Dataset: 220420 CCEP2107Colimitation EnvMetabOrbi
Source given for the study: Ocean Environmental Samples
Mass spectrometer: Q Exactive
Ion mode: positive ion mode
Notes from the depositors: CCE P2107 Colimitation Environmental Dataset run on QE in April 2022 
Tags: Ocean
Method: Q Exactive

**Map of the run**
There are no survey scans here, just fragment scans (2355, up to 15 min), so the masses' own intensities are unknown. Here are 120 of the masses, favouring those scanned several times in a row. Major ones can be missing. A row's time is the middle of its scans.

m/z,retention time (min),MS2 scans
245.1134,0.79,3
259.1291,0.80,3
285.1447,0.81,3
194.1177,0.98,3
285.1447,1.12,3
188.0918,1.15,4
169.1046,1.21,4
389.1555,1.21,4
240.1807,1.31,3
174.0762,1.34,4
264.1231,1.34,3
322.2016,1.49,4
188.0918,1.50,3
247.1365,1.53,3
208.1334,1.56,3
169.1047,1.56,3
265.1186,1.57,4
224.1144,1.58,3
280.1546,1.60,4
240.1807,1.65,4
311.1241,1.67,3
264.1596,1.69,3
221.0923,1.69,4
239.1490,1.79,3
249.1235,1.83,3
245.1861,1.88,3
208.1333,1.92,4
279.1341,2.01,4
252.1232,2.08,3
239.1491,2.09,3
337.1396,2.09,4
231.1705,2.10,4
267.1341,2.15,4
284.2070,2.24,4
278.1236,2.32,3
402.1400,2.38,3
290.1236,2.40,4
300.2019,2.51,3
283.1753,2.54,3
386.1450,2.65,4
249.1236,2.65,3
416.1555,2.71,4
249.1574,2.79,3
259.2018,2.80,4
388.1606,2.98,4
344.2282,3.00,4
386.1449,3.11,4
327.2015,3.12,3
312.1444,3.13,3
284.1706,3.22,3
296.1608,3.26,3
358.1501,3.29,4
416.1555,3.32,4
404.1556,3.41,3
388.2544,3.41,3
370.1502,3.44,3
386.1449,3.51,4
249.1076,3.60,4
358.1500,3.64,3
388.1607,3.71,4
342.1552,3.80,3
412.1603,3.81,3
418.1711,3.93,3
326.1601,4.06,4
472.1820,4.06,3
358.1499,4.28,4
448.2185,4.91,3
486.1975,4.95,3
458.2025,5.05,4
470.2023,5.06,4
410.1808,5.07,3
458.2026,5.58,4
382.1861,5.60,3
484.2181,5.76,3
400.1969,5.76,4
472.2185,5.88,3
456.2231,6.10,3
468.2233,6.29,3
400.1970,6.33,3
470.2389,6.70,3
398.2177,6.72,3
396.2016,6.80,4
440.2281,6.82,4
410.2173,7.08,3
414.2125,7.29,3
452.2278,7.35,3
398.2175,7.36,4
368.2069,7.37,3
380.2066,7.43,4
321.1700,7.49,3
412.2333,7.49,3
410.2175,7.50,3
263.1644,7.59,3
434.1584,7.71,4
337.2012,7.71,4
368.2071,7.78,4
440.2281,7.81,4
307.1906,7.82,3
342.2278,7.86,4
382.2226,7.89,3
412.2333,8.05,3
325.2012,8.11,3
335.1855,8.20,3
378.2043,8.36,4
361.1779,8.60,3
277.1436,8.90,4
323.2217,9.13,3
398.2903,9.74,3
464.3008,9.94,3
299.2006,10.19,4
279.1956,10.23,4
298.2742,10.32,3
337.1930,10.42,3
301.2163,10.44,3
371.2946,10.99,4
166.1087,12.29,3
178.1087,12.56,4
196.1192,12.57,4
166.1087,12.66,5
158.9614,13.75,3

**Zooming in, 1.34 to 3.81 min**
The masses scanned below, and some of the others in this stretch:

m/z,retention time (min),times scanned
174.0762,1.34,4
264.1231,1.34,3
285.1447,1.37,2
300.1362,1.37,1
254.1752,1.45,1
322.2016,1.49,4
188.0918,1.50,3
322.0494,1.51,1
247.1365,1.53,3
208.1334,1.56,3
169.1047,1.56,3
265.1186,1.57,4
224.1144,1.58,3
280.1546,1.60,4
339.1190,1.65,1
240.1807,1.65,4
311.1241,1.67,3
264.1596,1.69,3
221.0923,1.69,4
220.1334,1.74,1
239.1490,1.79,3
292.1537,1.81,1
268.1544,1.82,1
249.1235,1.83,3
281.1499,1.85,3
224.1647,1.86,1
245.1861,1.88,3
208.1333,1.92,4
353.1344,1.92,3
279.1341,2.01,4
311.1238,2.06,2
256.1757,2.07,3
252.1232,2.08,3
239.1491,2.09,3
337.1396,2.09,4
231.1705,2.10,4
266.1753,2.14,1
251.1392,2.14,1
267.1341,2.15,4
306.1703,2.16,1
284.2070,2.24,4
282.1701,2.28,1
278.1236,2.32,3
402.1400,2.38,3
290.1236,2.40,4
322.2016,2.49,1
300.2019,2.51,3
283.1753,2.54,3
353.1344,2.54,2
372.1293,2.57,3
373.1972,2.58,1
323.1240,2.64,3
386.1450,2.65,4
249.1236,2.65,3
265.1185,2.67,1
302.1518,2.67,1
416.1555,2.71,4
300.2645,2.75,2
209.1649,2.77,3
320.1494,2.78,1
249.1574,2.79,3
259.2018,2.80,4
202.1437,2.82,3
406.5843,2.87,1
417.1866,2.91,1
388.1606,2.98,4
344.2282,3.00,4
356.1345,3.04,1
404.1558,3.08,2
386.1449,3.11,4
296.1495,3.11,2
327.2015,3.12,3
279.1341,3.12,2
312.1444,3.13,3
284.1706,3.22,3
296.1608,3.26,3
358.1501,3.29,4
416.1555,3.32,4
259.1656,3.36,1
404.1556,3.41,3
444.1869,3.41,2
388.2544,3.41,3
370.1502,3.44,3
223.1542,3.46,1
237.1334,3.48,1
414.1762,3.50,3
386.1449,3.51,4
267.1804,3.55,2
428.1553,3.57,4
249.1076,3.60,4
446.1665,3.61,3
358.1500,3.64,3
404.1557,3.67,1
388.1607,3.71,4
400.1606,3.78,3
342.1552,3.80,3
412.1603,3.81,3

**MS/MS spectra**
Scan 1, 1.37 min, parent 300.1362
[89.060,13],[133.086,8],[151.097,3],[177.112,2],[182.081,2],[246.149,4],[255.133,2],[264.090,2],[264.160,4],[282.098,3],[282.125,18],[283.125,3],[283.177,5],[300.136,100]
Tentative formulas, best first: C14H23NO4P+ 0.77; C15H23ClNO3+ 0.20. If right, neutral C14H22NO4P, [M+H]+. Neutral losses: H2O to 282.125. By mass alone: 133.086 C6H13O3+, 89.060 C4H9O2+.

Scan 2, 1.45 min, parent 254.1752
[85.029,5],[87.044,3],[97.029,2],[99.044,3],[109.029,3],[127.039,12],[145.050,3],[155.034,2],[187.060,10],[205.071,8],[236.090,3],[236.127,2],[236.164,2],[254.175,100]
Neutral losses: H2O to 236.164. By mass alone: 127.039 C6H7O3+, 109.029 C6H5O2+, 99.044 C5H7O2+, 97.029 C5H5O2+, 87.044 C4H7O2+, 85.029 C4H5O2+.

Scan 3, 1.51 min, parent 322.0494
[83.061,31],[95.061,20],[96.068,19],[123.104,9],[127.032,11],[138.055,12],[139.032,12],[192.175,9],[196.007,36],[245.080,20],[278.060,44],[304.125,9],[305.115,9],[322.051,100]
Tentative formulas, best first: C13H12N3O5S+ 0.84. If right, neutral C13H11N3O5S, [M+H]+. If C13H12N3O5S+: assigned ions: 278.060 C12H12N3O3S+, 196.007 C8H6NO3S+, 139.032 C6H7N2S+, 138.055 C7H8NO2+, 127.032 C5H7N2S+, 95.061 C5H7N2+, 83.061 C4H7N2+. Neutral losses: CO2 to 278.060.

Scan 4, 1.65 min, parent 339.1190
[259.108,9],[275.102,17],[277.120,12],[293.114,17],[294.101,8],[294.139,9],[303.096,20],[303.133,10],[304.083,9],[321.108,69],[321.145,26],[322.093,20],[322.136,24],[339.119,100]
Likely formula C15H18N2O7 ([M+H]+, ion C15H19N2O7+).

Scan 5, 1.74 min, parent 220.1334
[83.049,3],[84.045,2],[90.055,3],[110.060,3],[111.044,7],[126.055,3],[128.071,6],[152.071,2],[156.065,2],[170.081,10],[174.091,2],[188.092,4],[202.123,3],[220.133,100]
Composition C13H18NO2+; not identified further. May be an in-source fragment. (p = 1.00).
Annotated peaks:
220.133: C13H18NO2+ precursor
202.123: C13H16NO+
174.091: C11H12NO+
152.071: C8H10NO2+
128.071: C6H10NO2+
126.055: C6H8NO2+
111.044: C6H7O2+
110.060: C6H8NO+
90.055: C3H8NO2+
84.045: C4H6NO+
83.049: C5H7O+

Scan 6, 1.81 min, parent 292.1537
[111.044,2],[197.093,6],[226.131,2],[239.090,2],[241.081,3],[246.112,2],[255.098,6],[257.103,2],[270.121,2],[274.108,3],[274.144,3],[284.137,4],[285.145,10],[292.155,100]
Composition C16H22NO4+; not identified further. This scan alone may not settle the call.

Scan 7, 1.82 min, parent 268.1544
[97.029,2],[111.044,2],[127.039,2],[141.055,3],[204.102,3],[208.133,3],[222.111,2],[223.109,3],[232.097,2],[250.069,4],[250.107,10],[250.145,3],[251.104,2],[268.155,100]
Likely formula C14H21NO4 ([M+H]+, ion C14H22NO4+). (p = 0.79).
Annotated peaks:
268.155: C14H22NO4+ precursor
208.133: C12H18NO2+
204.102: C12H14NO2+
141.055: C7H9O3+
127.039: C6H7O3+
111.044: C6H7O2+
97.029: C5H5O2+

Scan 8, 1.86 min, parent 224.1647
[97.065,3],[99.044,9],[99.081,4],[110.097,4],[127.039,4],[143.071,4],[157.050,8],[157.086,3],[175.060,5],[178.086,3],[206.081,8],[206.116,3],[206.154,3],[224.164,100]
Ion formula probably C13H22NO2+. This ion alone may not settle the call.

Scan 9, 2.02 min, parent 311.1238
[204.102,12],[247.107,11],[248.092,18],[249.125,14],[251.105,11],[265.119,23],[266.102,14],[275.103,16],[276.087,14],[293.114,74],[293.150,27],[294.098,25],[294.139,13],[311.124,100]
Likely formula C14H18N2O6 ([M+H]+, ion C14H19N2O6+). (p = 0.87).
Annotated peaks:
311.124: C14H19N2O6+ precursor
294.098: C14H16NO6+
293.114: C14H17N2O5+
276.087: C14H14NO5+
275.103: C14H15N2O4+
266.102: C13H16NO5+
265.119: C13H17N2O4+
248.092: C13H14NO4+
247.107: C13H15N2O3+
204.102: C12H14NO2+

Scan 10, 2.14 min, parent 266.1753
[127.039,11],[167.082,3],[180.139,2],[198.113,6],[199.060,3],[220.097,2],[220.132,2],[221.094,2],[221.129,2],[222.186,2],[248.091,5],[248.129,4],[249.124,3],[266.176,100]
Ion formula probably C15H24NO3+.

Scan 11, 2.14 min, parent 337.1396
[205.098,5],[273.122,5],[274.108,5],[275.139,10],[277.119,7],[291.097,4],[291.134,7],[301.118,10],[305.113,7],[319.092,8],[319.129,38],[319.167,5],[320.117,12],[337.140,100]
Likely formula C16H20N2O6 ([M+H]+, ion C16H21N2O6+). (p = 0.75).
Annotated peaks:
337.140: C16H21N2O6+ precursor
319.129: C16H19N2O5+
305.113: C15H17N2O5+
301.118: C16H17N2O4+
291.134: C15H19N2O4+
291.097: C14H15N2O5+
277.119: C14H17N2O4+
275.139: C15H19N2O3+
274.108: C15H16NO4+
205.098: C11H13N2O2+

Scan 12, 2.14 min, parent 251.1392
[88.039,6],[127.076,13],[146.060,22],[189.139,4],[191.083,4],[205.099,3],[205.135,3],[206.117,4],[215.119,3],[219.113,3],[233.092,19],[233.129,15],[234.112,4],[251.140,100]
Likely formula C13H18N2O3 ([M+H]+, ion C13H19N2O3+). (p = 0.79).
Annotated peaks:
251.140: C13H19N2O3+ precursor
234.112: C13H16NO3+
233.129: C13H17N2O2+
219.113: C12H15N2O2+
206.117: C12H16NO2+
189.139: C12H17N2+
146.060: C9H8NO+
127.076: C7H11O2+
88.039: C3H6NO2+

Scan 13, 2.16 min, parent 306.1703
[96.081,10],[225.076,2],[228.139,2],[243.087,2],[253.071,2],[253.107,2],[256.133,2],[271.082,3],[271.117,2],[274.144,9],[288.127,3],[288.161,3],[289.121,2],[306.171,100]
Tentatively COC1CC=C2CCN3CCCC4(O)COC(=O)C=C4C23C1 or a related isomer (C17H23NO4, [M+H]+). (p = 0.51).
Ranked candidates for C17H23NO4 [M+H]+:
0.19 COC1CC=C2CCN3CCCC4(O)COC(=O)C=C4C23C1
0.81 other
Annotated peaks:
306.171: C17H24NO4+ precursor
288.161: C17H22NO3+
274.144: C16H20NO3+
256.133: C16H18NO2+
228.139: C15H18NO+
96.081: C6H10N+

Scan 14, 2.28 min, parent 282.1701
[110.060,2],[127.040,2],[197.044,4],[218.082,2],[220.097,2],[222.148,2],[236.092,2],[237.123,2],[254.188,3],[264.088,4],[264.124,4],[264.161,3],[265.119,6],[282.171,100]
Likely formula C15H23NO4 ([M+H]+, ion C15H24NO4+).

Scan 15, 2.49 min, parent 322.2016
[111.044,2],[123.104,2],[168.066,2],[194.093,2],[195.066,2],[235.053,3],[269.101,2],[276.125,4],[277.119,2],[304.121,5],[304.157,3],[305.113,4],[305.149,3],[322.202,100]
Ion formula probably C18H28NO4+.

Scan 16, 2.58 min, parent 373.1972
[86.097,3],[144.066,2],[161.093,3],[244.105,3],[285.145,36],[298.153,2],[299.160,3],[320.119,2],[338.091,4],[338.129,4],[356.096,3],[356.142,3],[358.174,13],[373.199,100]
Likely formula C17H28N2O7 ([M+H]+, ion C17H29N2O7+). (p = 0.88). Class: Carboxylic acids and derivatives.
Annotated peaks:
373.199: C17H29N2O7+ precursor
358.174: C16H26N2O7+•
299.160: C14H23N2O5+
285.145: C13H21N2O5+
161.093: C6H13N2O3+
144.066: C6H10NO3+
86.097: C5H12N+

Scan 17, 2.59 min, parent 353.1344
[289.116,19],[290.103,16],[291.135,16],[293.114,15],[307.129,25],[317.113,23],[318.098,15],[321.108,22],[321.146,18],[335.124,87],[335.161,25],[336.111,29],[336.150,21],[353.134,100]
Ion formula probably C16H21N2O7+. (p = 0.60).
Annotated peaks:
353.134: C16H21N2O7+ precursor
335.124: C16H19N2O6+
321.108: C15H17N2O6+
318.098: C16H16NO6+
317.113: C16H17N2O5+
307.129: C15H19N2O5+
293.114: C14H17N2O5+
291.135: C15H19N2O4+
290.103: C15H16NO5+
289.116: C12H19NO7+•

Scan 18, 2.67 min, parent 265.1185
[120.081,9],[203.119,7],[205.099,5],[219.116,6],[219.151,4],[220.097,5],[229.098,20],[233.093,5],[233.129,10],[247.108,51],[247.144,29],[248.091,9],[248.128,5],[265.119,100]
Ion formula probably C13H17N2O4+. This scan alone may not settle the call. (p = 0.74).
Annotated peaks:
265.119: C13H17N2O4+ precursor
248.091: C13H14NO4+
247.108: C13H15N2O3+
233.093: C12H13N2O3+
229.098: C13H13N2O2+
220.097: C12H14NO3+
203.119: C12H15N2O+
120.081: C8H10N+

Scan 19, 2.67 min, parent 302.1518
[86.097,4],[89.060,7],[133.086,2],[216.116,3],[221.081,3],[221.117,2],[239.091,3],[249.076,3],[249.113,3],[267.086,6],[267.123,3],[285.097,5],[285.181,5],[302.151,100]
By mass alone: 133.086 C6H13O3+, 89.060 C4H9O2+, 86.097 C5H12N+.

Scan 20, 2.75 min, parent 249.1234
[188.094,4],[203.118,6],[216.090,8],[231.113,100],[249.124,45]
Likely formula C13H16N2O3 ([M+H]+, ion C13H17N2O3+). (p = 0.74).
Ranked candidates for C13H16N2O3 [M+H]+:
0.07 CC1=C(N2CC2)C(=O)C(CCO)=C(N2CC2)C1=O
0.07 Cc1c(CO)c2c(n1C)C(=O)C=C(N(C)C)C2=O
0.86 other
Annotated peaks:
249.124: C13H17N2O3+ precursor
231.113: C13H15N2O2+
203.118: C12H15N2O+

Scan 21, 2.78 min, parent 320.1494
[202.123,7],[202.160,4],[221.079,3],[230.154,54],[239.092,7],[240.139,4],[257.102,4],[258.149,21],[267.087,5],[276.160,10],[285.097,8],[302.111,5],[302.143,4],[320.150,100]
Likely formula C17H21NO5 ([M+H]+, ion C17H22NO5+). (p = 0.86).
Annotated peaks:
320.150: C17H22NO5+ precursor
276.160: C16H22NO3+
258.149: C16H20NO2+
240.139: C16H18NO+
239.092: C12H15O5+
230.154: C15H20NO+
202.160: C14H20N+
202.123: C13H16NO+

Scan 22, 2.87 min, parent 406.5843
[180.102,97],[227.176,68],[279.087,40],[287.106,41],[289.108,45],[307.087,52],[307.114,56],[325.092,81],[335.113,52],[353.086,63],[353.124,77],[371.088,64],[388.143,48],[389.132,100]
Not annotated.

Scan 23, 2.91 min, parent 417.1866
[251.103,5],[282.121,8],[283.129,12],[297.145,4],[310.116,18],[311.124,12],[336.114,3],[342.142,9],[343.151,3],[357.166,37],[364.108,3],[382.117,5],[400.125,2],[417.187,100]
Ion formula probably C18H29N2O9+. This ion alone may not settle the call. (p = 0.82).
Annotated peaks:
417.187: C18H29N2O9+ precursor
357.166: C16H25N2O7+
343.151: C15H23N2O7+
342.142: C15H22N2O7+•
311.124: C14H19N2O6+
310.116: C14H18N2O6+•
297.145: C14H21N2O5+
283.129: C13H19N2O5+
282.121: C13H18N2O5+•
251.103: C12H15N2O4+

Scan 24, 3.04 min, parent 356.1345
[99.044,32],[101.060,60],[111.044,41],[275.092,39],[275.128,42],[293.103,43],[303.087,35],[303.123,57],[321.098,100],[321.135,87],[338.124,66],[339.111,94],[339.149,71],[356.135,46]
Ion formula probably C16H22NO8+. (p = 0.75).
Annotated peaks:
356.135: C16H22NO8+ precursor
338.124: C16H20NO7+
303.087: C16H15O6+
275.092: C15H15O5+
111.044: C6H7O2+
101.060: C5H9O2+
99.044: C5H7O2+

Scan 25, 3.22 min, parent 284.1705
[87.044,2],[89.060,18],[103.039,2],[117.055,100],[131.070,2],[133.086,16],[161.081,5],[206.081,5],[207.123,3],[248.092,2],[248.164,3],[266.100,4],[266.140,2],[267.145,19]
Tentatively COC(=O)COCCOCCOCCOCCO (C11H22O7, [M+NH4]+). (p = 0.69). Class: Carboxylic acids and derivatives.
Ranked candidates for C11H22O7 [M+NH4]+:
0.69 COC(=O)COCCOCCOCCOCCO
0.31 other
Annotated peaks:
267.145: C11H23O7+
133.086: C6H13O3+
117.055: C5H9O3+
89.060: C4H9O2+

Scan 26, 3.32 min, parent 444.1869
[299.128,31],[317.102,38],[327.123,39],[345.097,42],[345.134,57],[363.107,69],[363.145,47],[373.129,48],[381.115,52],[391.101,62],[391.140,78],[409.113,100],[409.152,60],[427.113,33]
Likely formula C20H26O10 ([M+NH4]+, ion C20H30NO10+). (p = 0.95).
Annotated peaks:
391.140: C20H23O8+
373.129: C20H21O7+
363.145: C19H23O7+
363.107: C18H19O8+
345.134: C19H21O6+
345.097: C18H17O7+
327.123: C19H19O5+
317.102: C17H17O6+
299.128: C18H19O4+

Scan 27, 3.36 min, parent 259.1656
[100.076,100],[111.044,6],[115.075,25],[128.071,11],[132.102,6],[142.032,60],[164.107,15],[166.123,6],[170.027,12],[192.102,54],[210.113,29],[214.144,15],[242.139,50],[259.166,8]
Likely formula C12H22N2O4 ([M+H]+, ion C12H23N2O4+). (p = 0.77).
Annotated peaks:
259.166: C12H23N2O4+ precursor
242.139: C12H20NO4+
214.144: C11H20NO3+
210.113: C11H16NO3+
192.102: C11H14NO2+
166.123: C10H16NO+
164.107: C10H14NO+
132.102: C6H14NO2+
128.071: C6H10NO2+
115.075: C6H11O2+
111.044: C6H7O2+
100.076: C5H10NO+

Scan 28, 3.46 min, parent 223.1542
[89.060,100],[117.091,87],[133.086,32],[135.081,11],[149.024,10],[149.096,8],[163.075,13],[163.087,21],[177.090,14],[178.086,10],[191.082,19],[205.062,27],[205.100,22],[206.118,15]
Likely formula C10H22O5 ([M+H]+, ion C10H23O5+). The call may need more than this one scan. (p = 0.70).
Ranked candidates for C10H22O5 [M+H]+:
0.41 3,6,9,12-Tetraoxatetradecan-1-ol, CCOCCOCCOCCOCCO
0.59 other
Annotated peaks:
135.081: C9H11O+
133.086: C6H13O3+
117.091: C6H13O2+
89.060: C4H9O2+

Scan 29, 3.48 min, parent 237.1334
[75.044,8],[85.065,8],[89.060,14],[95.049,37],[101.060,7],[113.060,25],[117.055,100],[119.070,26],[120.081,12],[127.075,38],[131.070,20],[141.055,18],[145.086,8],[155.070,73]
Tentative formulas, best first: C10H21O6+ 0.86. If right, neutral C10H20O6, [M+H]+. If C10H21O6+: peaks explained: 155.070 C8H11O3+, 145.086 C7H13O3+, 141.055 C7H9O3+, 131.070 C6H11O3+, 127.075 C7H11O2+, 119.070 C5H11O3+, 117.055 C5H9O3+, 113.060 C6H9O2+, 101.060 C5H9O2+, 95.049 C6H7O+, 89.060 C4H9O2+, 85.065 C5H9O+, 75.044 C3H7O2+.

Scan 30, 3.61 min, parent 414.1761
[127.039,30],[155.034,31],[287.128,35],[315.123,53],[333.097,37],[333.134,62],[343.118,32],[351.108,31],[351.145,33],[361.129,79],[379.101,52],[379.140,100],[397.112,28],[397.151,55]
Likely formula C19H24O9 ([M+NH4]+, ion C19H28NO9+). (p = 0.99).
Annotated peaks:
379.140: C19H23O8+
361.129: C19H21O7+
351.145: C18H23O7+
351.108: C17H19O8+
343.118: C19H19O6+
333.134: C18H21O6+
333.097: C17H17O7+
315.123: C18H19O5+
287.128: C17H19O4+
155.034: C7H7O4+
127.039: C6H7O3+

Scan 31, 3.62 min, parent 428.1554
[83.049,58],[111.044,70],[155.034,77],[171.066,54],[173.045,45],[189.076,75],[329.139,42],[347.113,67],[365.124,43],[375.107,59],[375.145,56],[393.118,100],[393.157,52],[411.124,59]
Likely formula C19H22O10 ([M+NH4]+, ion C19H26NO10+). (p = 0.91).
Annotated peaks:
393.118: C19H21O9+
375.107: C19H19O8+
365.124: C18H21O8+
347.113: C18H19O7+
189.076: C8H13O5+
173.045: C7H9O5+
171.066: C8H11O4+
155.034: C7H7O4+
111.044: C6H7O2+
83.049: C5H7O+

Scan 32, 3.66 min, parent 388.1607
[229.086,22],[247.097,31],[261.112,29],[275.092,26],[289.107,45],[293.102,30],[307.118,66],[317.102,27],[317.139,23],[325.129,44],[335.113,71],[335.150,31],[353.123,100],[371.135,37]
Likely formula C17H22O9 ([M+NH4]+, ion C17H26NO9+). (p = 0.98). Class: Prenol lipids.
Annotated peaks:
371.135: C17H23O9+
353.123: C17H21O8+
335.113: C17H19O7+
325.129: C16H21O7+
317.102: C17H17O6+
307.118: C16H19O6+
293.102: C15H17O6+
289.107: C16H17O5+
275.092: C15H15O5+
261.112: C15H17O4+
247.097: C14H15O4+
229.086: C14H13O3+

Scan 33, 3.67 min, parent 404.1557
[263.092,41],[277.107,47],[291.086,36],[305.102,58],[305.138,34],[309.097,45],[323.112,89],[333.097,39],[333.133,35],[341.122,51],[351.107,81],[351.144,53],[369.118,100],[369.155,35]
Likely formula C17H22O10 ([M+NH4]+, ion C17H26NO10+). (p = 0.95).
Annotated peaks:
369.118: C17H21O9+
351.107: C17H19O8+
341.122: C16H21O8+
333.097: C17H17O7+
323.112: C16H19O7+
309.097: C15H17O7+
305.102: C16H17O6+
291.086: C15H15O6+
277.107: C15H17O5+
263.092: C14H15O5+

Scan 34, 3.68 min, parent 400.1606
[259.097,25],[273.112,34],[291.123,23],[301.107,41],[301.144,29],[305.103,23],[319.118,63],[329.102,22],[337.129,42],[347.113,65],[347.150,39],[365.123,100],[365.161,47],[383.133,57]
Likely formula C18H22O9 ([M+NH4]+, ion C18H26NO9+). (p = 0.98).
Annotated peaks:
365.123: C18H21O8+
347.113: C18H19O7+
337.129: C17H21O7+
329.102: C18H17O6+
319.118: C17H19O6+
305.103: C16H17O6+
301.107: C17H17O5+
291.123: C16H19O5+
273.112: C16H17O4+
259.097: C15H15O4+

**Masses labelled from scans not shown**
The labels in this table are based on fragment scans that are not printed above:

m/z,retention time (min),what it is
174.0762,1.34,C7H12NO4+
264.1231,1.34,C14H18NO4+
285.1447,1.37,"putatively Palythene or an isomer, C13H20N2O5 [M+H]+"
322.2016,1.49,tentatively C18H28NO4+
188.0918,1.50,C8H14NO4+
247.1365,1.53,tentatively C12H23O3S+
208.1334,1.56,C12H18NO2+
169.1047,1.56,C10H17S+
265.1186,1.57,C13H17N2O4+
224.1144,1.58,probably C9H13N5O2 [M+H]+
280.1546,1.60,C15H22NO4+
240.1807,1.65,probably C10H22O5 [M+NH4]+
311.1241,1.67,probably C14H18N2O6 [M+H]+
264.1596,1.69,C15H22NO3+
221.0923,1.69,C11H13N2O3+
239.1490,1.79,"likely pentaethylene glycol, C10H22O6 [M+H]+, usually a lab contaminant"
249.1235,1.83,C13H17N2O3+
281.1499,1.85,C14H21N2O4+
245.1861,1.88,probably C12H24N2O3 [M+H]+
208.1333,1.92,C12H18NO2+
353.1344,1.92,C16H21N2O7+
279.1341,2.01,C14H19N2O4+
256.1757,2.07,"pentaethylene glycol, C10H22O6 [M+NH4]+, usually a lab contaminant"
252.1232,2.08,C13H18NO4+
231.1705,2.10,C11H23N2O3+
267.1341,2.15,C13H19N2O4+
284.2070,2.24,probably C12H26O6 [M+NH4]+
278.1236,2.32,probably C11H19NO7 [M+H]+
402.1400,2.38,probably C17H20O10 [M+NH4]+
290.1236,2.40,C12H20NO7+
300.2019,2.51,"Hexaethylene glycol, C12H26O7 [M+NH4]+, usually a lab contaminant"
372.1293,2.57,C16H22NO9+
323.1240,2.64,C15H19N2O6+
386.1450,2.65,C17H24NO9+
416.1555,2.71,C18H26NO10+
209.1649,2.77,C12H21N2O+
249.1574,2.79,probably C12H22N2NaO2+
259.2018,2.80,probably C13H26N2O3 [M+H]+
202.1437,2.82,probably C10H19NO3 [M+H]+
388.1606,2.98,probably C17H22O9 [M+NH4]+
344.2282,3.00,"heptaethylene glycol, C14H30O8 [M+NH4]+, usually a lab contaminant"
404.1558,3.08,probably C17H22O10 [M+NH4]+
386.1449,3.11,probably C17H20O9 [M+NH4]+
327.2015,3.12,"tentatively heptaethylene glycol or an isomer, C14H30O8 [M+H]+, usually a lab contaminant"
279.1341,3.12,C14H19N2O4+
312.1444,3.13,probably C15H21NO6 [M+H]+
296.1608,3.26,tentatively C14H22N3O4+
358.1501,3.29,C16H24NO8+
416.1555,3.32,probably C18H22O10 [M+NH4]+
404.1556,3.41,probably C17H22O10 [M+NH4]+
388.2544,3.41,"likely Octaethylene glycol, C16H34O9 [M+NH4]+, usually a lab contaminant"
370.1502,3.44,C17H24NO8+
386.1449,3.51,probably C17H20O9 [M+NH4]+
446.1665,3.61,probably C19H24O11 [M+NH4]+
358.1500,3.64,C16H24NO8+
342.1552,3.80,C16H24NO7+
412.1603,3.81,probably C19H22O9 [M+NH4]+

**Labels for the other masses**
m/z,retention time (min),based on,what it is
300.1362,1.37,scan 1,unknown
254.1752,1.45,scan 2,unknown
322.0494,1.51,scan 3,unknown
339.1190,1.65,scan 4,probably C15H18N2O7 [M+H]+
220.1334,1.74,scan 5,C13H18NO2+
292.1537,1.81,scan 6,probably C16H22NO4+
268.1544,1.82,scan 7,probably C14H21NO4 [M+H]+
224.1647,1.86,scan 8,tentatively C13H22NO2+
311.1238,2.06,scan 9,probably C14H18N2O6 [M+H]+
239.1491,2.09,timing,"probably [M+H]+ of the molecule that gives 256.1757 (pentaethylene glycol), usually a lab contaminant"
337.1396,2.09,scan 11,probably C16H20N2O6 [M+H]+
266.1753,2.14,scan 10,tentatively C15H24NO3+
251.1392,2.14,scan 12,probably C13H18N2O3 [M+H]+
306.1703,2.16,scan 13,"tentatively COC1CC=C2CCN3CCCC4(O)COC(=O)C=C4C23C1 or an isomer, C17H23NO4 [M+H]+"
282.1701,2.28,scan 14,probably C15H23NO4 [M+H]+
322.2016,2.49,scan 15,tentatively C18H28NO4+
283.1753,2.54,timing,"probably [M+H]+ of the molecule that gives 300.2019 (Hexaethylene glycol), usually a lab contaminant"
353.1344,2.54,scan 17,tentatively C16H21N2O7+
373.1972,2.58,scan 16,probably C17H28N2O7 [M+H]+
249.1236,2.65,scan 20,probably C13H16N2O3 [M+H]+
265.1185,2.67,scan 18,tentatively C13H17N2O4+
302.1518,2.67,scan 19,unknown
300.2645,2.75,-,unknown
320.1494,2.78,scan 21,probably C17H21NO5 [M+H]+
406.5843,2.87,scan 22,unknown
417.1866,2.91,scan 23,tentatively C18H29N2O9+
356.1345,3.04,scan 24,tentatively C16H22NO8+
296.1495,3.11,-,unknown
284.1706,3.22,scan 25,"tentatively COC(=O)COCCOCCOCCOCCO, C11H22O7 [M+NH4]+, usually a lab contaminant"
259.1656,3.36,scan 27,probably C12H22N2O4 [M+H]+
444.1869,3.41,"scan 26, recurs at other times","probably C20H26O10 [M+NH4]+ (perhaps background, or a peak's tail)"
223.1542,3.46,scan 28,"probably C10H22O5 [M+H]+, in a PEG-type series, so probably a contaminant"
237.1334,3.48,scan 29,unknown
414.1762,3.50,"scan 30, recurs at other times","probably C19H24O9 [M+NH4]+ (perhaps background, or a peak's tail)"
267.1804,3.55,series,"likely a PEG-type polymer or detergent, one of a series with steps of C2H4O"
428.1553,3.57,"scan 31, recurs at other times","probably C19H22O10 [M+NH4]+ (perhaps background, or a peak's tail)"
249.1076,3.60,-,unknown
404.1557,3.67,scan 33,probably C17H22O10 [M+NH4]+
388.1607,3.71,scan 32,probably C17H22O9 [M+NH4]+
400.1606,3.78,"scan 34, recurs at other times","probably C18H22O9 [M+NH4]+ (perhaps background, or a peak's tail)"

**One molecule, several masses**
- At 2.07 min, 2 masses probably come from one molecule, pentaethylene glycol (C10H22O6), usually a lab contaminant: 256.1757 [M+NH4]+ and 239.1491 [M+H]+.
- At 2.51 min, 2 masses probably come from one molecule, Hexaethylene glycol (C12H26O7), usually a lab contaminant: 300.2019 [M+NH4]+ and 283.1753 [M+H]+.